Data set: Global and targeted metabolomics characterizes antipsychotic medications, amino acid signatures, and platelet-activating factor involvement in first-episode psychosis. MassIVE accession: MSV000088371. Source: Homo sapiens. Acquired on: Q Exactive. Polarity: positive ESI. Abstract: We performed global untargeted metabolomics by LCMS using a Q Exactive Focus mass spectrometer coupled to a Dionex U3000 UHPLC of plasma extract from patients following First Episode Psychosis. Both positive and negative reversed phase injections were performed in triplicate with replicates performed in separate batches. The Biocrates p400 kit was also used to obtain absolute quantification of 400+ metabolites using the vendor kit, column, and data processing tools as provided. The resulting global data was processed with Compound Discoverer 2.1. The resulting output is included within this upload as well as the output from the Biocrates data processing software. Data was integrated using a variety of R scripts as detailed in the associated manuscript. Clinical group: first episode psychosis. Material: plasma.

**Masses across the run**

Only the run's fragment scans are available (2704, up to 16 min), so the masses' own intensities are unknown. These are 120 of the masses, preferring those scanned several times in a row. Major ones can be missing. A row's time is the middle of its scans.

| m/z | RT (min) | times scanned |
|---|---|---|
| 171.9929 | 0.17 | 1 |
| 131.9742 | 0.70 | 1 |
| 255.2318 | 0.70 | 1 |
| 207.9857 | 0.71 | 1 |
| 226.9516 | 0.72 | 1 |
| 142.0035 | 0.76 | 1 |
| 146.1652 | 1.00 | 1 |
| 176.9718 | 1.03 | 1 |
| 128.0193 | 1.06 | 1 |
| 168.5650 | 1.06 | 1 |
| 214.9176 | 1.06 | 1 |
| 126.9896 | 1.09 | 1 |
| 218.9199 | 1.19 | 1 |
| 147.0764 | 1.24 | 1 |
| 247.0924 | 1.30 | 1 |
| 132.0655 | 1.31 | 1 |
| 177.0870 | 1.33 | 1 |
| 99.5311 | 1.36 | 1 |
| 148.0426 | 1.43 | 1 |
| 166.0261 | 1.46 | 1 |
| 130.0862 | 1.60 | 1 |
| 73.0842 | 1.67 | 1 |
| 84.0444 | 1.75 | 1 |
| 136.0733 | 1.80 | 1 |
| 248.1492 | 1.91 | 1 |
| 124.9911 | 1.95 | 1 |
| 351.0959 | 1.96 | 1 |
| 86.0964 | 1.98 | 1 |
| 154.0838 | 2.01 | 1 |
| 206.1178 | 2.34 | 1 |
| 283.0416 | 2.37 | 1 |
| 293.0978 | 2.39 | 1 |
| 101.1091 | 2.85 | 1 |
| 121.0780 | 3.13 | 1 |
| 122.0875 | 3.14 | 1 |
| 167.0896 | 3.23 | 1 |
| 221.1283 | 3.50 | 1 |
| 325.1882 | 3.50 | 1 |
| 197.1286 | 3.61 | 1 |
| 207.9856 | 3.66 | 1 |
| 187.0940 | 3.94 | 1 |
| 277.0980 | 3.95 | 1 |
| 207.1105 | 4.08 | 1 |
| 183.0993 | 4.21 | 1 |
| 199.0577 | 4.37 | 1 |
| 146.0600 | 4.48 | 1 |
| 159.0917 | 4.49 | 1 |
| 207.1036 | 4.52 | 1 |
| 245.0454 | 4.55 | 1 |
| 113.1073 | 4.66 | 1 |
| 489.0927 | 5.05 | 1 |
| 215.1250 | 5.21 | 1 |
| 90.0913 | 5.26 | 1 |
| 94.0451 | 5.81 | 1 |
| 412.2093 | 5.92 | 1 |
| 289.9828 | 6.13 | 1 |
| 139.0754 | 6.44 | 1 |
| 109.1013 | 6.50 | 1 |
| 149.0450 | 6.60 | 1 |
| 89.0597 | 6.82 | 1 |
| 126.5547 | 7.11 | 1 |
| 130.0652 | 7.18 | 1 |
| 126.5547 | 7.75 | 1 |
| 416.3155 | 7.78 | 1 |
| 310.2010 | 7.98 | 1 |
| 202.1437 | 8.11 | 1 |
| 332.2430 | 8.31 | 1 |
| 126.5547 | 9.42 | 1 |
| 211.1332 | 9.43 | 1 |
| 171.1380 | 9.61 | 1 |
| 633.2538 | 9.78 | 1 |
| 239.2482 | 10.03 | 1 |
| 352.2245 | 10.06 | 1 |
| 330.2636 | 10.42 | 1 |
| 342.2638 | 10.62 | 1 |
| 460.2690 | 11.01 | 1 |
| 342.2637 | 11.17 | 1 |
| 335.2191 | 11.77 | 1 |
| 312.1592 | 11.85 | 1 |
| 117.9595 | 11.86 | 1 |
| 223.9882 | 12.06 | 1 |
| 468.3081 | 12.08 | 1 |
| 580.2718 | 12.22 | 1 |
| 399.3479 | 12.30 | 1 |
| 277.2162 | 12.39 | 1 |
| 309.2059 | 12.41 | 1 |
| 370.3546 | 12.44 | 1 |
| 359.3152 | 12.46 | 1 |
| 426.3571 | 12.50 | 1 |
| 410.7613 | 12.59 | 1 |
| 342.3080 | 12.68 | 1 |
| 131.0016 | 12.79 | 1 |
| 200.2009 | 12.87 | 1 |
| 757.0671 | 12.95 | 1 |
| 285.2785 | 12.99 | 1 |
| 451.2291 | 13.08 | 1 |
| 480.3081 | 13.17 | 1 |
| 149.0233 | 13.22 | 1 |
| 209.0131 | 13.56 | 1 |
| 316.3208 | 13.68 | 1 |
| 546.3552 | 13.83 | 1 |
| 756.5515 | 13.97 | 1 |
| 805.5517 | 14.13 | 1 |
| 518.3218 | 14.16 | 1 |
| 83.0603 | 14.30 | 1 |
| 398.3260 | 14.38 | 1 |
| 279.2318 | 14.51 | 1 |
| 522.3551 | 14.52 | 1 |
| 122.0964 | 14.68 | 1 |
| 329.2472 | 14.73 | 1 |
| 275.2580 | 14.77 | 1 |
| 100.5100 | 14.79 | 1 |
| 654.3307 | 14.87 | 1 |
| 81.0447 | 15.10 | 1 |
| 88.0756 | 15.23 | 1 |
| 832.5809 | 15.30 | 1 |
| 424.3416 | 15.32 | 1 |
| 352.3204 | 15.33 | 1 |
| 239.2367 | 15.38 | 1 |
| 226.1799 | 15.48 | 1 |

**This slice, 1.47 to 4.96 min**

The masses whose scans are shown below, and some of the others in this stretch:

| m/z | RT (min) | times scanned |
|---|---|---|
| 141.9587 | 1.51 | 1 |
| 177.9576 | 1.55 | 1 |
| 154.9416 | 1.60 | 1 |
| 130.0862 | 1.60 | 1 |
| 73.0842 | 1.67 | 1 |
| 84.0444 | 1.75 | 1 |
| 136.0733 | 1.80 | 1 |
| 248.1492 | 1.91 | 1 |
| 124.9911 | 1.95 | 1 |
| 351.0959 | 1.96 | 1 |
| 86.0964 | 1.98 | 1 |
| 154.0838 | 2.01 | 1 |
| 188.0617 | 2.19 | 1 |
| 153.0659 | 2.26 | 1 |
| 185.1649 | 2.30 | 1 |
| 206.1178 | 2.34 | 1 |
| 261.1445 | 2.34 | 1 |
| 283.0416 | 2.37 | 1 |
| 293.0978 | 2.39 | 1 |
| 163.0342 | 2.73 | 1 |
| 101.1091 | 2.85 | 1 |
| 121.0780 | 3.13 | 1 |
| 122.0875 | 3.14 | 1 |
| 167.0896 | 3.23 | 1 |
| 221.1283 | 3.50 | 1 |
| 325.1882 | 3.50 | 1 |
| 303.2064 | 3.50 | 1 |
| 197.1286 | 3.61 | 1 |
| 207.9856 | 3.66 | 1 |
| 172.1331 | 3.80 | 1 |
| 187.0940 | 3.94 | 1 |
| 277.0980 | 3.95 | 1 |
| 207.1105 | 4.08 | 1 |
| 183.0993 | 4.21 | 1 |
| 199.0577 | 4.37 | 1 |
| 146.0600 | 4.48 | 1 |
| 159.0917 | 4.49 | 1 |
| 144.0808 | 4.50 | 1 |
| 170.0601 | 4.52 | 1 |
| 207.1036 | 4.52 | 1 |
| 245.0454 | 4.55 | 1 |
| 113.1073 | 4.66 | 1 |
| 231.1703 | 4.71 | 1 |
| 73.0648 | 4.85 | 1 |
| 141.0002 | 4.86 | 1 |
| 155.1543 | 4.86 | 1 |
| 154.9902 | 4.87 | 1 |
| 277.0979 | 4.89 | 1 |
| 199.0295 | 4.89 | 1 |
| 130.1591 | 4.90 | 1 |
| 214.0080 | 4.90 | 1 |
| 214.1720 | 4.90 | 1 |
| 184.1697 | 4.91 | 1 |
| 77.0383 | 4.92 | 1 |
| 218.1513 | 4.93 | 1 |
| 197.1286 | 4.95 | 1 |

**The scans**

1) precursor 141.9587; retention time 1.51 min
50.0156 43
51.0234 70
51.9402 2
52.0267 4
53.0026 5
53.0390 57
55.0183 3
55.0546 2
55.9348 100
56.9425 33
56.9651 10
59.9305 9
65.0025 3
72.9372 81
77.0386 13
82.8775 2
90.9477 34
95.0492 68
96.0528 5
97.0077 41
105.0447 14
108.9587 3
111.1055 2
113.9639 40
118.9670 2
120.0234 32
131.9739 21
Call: Likely iron adduct ion: FeC3H4NO2+.

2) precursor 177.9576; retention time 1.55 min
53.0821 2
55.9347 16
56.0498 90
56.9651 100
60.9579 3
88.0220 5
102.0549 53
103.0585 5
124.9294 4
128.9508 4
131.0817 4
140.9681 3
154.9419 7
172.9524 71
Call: Likely inorganic or metal-containing ion. A better scan would help confirm this.

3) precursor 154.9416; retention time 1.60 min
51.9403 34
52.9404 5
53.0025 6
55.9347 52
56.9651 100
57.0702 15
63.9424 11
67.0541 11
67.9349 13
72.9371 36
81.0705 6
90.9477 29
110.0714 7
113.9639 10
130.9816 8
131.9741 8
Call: Likely inorganic or metal-containing ion.

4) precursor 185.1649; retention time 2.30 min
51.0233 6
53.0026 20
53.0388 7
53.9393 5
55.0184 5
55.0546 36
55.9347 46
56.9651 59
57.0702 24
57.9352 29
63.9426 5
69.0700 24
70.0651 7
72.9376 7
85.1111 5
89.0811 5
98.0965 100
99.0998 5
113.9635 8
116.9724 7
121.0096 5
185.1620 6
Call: Best ion formula, uncertain: C10H21N2O+.
Peak assignments:
  98.0965 = C6H12N+ (C4H9NO lost)
  70.0651 = C4H8N+
  69.0700 = C5H9+
  57.0702 = C4H9+
  55.0546 = C4H7+
  55.0184 = C3H3O+
  53.0388 = C4H5+
  53.0026 = C3HO+
  51.0233 = C4H3+

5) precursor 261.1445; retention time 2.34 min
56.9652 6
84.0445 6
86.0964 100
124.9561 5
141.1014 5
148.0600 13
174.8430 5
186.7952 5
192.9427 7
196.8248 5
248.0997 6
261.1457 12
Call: Likely Leu-Glu, CC(C)CC(N)C(=O)NC(CCC(=O)O)C(=O)O or a close isomer (C11H20N2O5, [M+H]+). Class: Carboxylic acids and derivatives.
Peak assignments:
  261.1457 = precursor
  148.0600 = C5H10NO4+
  141.1014 = C7H13N2O+
  86.0964 = C5H12N+
  84.0445 = C4H6NO+

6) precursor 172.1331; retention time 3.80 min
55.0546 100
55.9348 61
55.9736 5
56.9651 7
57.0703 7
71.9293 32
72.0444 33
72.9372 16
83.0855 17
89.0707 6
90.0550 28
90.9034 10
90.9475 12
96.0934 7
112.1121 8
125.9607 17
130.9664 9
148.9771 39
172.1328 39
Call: Composition C9H18NO2+; not identified further.

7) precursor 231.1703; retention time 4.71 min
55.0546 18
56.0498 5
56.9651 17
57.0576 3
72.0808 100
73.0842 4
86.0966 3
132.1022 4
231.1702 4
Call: [M+H]+ of C11H22N2O3; a weak lead is Valylleucine, CC(C)CC(NC(=O)C(N)C(C)C)C(=O)O or something close to it. Class: Carboxylic acids and derivatives.
Peak assignments:
  231.1702 = precursor
  72.0808 = C4H10N+
  56.0498 = C3H6N+
  55.0546 = C4H7+

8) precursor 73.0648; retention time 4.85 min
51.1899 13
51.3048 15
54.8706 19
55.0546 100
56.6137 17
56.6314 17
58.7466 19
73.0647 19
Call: Composition C4H9O+; not identified further. A better scan would help confirm this.

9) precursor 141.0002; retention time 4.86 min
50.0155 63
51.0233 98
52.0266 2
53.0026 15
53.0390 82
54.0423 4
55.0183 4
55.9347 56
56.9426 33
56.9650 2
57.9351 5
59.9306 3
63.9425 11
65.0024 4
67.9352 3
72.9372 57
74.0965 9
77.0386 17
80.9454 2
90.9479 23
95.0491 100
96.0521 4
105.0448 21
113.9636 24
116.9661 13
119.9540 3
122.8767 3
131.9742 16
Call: Composition C6H5O2S+; not identified further. Some main peaks are unassigned, so the spectrum may be mixed.

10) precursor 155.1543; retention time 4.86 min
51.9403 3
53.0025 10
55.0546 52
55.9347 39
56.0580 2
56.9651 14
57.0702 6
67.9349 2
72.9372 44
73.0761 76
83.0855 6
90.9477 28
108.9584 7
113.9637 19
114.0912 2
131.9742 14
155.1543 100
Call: Best ion formula, uncertain: C9H19N2+. This spectrum alone may not be enough to confirm it.

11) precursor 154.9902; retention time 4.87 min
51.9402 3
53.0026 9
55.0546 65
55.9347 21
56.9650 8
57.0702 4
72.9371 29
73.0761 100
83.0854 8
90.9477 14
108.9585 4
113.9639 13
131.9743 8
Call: Likely inorganic or metal-containing ion. A better scan would help confirm this.

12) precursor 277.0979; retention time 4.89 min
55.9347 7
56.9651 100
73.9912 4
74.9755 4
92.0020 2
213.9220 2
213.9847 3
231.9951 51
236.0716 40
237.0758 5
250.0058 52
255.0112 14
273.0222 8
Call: Likely calcium adduct ion: CaC14H18N2Na+.

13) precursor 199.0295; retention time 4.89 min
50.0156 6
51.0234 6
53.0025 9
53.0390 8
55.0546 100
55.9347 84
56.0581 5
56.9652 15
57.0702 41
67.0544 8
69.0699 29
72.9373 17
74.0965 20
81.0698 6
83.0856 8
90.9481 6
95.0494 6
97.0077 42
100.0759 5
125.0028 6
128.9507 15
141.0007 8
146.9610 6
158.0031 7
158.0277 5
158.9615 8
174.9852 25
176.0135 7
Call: Unassigned.

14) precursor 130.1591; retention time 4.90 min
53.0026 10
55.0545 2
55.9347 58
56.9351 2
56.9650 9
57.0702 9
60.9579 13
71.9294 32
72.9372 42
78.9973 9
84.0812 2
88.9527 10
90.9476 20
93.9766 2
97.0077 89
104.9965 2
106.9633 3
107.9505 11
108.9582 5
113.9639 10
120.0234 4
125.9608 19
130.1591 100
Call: Best ion formula, uncertain: C8H20N+. A better scan would help confirm this. Some main peaks are unassigned, so the spectrum may be mixed.

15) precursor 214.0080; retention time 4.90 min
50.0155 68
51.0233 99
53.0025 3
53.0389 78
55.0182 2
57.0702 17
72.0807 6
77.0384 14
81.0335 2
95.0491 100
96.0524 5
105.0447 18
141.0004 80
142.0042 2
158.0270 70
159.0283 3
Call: Ranked ion formulas (unconfirmed): C9H9ClNOS+ 0.44; C8H9NO2PS+ 0.18.

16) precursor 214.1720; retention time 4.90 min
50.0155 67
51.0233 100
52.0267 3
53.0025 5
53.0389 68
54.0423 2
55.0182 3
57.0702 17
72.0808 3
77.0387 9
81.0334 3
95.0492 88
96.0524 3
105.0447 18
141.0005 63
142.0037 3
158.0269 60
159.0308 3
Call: No annotation.

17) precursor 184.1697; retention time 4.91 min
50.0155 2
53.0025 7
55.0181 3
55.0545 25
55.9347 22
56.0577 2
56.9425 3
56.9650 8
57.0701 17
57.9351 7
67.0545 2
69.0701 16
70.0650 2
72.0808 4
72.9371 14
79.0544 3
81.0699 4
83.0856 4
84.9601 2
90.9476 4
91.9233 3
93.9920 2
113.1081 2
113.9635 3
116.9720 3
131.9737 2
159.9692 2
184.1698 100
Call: C11H22NO+; most likely C11H21NO as [M+H]+. No structure assigned.
Peak assignments:
  184.1698 = precursor
  83.0856 = C6H11+
  81.0699 = C6H9+
  79.0544 = C6H7+
  72.0808 = C4H10N+
  70.0650 = C4H8N+
  69.0701 = C5H9+
  67.0545 = C5H7+
  57.0701 = C4H9+
  55.0545 = C4H7+
  55.0181 = C3H3O+
  53.0025 = C3HO+
Ranked candidates:
  azacyclododecan-2-one, O=C1CCCCCCCCCCN1 as [M+H]+, p=0.12
  11-aminoundecanoicacid, NCCCCCCCCCCC(=O)O as [M+H-H2O]+, p=0.04
  something else, p=0.84

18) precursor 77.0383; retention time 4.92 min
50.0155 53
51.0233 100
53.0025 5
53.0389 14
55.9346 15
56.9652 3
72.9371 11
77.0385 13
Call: Best ion formula, uncertain: C6H5+. Possibly formed in the source.
Peak assignments:
  77.0385 = precursor
  51.0233 = C4H3+ (C2H2 lost)
  50.0155 = C4H2+•

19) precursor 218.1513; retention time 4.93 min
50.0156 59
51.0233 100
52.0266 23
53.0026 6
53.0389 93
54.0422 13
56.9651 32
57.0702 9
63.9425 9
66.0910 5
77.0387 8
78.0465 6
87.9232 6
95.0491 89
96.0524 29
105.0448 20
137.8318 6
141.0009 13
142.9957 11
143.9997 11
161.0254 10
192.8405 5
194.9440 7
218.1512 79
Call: C12H21NNaO+; most likely C12H21NO as [M+Na]+. No structure assigned. Another ion of the same compound would help confirm this.
Peak assignments:
  218.1512 = precursor
  95.0491 = C6H7O+
  77.0387 = C6H5+
  57.0702 = C4H9+
  53.0389 = C4H5+
  53.0026 = C3HO+
  51.0233 = C4H3+
  50.0156 = C4H2+•

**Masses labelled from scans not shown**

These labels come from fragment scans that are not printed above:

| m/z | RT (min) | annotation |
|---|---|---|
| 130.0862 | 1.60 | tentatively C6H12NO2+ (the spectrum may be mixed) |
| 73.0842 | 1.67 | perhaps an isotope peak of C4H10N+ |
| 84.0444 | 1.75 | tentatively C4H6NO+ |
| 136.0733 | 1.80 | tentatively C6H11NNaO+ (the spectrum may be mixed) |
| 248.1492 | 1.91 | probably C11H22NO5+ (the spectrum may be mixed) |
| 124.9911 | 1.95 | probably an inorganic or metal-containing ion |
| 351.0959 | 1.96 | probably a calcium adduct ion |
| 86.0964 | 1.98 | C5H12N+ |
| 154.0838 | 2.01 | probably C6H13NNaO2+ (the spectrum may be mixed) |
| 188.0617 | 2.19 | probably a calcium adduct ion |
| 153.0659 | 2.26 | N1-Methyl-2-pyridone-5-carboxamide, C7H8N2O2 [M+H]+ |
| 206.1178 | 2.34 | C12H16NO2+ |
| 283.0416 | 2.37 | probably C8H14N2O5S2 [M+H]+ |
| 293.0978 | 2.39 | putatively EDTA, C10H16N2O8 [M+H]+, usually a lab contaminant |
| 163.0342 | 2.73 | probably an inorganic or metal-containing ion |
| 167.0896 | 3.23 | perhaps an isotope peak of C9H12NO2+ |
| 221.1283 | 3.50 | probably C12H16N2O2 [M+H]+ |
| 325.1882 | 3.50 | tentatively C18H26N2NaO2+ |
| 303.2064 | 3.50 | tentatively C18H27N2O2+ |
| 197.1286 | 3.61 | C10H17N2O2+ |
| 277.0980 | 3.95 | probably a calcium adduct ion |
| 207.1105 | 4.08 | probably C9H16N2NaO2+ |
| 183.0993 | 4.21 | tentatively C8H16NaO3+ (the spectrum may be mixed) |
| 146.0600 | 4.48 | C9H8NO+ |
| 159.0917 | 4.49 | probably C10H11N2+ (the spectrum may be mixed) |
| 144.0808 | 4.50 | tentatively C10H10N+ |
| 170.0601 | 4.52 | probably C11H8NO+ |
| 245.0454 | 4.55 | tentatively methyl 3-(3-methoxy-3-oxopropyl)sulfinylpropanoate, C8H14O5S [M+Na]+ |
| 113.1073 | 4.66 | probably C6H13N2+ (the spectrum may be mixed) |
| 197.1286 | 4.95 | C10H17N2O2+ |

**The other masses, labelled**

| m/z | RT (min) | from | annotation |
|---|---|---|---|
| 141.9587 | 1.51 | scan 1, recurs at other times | probably an iron adduct ion (perhaps background, or a peak's tail) |
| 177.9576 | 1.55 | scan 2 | probably an inorganic or metal-containing ion |
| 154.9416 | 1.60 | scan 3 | probably an inorganic or metal-containing ion |
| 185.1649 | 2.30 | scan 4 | tentatively C10H21N2O+ |
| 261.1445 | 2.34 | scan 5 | likely Leu-Glu or an isomer, C11H20N2O5 [M+H]+ |
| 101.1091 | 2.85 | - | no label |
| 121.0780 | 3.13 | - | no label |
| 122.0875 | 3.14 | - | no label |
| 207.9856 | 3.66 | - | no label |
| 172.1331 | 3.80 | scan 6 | probably C9H18NO2+ |
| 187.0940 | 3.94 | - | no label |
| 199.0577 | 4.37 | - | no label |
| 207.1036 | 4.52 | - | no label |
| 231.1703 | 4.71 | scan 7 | tentatively Valylleucine or an isomer, C11H22N2O3 [M+H]+ |
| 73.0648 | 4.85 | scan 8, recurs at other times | probably C4H9O+ (perhaps background, or a peak's tail) |
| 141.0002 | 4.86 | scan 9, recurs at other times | probably C6H5O2S+ (the spectrum may be mixed) (perhaps background, or a peak's tail) |
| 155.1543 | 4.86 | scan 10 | tentatively C9H19N2+ |
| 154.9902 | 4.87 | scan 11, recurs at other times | probably an inorganic or metal-containing ion (perhaps background, or a peak's tail) |
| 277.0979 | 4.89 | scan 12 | probably a calcium adduct ion |
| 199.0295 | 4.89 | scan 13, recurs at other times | no label (perhaps background, or a peak's tail) |
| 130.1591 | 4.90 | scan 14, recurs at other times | tentatively C8H20N+ (the spectrum may be mixed) (perhaps background, or a peak's tail) |
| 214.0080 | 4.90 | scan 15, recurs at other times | no label (perhaps background, or a peak's tail) |
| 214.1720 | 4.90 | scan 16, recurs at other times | no label (perhaps background, or a peak's tail) |
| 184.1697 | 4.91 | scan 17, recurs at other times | probably C11H21NO [M+H]+ (perhaps background, or a peak's tail) |
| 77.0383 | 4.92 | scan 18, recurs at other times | tentatively C6H5+ (perhaps background, or a peak's tail) |
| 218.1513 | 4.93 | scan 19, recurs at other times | probably C12H21NO [M+Na]+ (perhaps background, or a peak's tail) |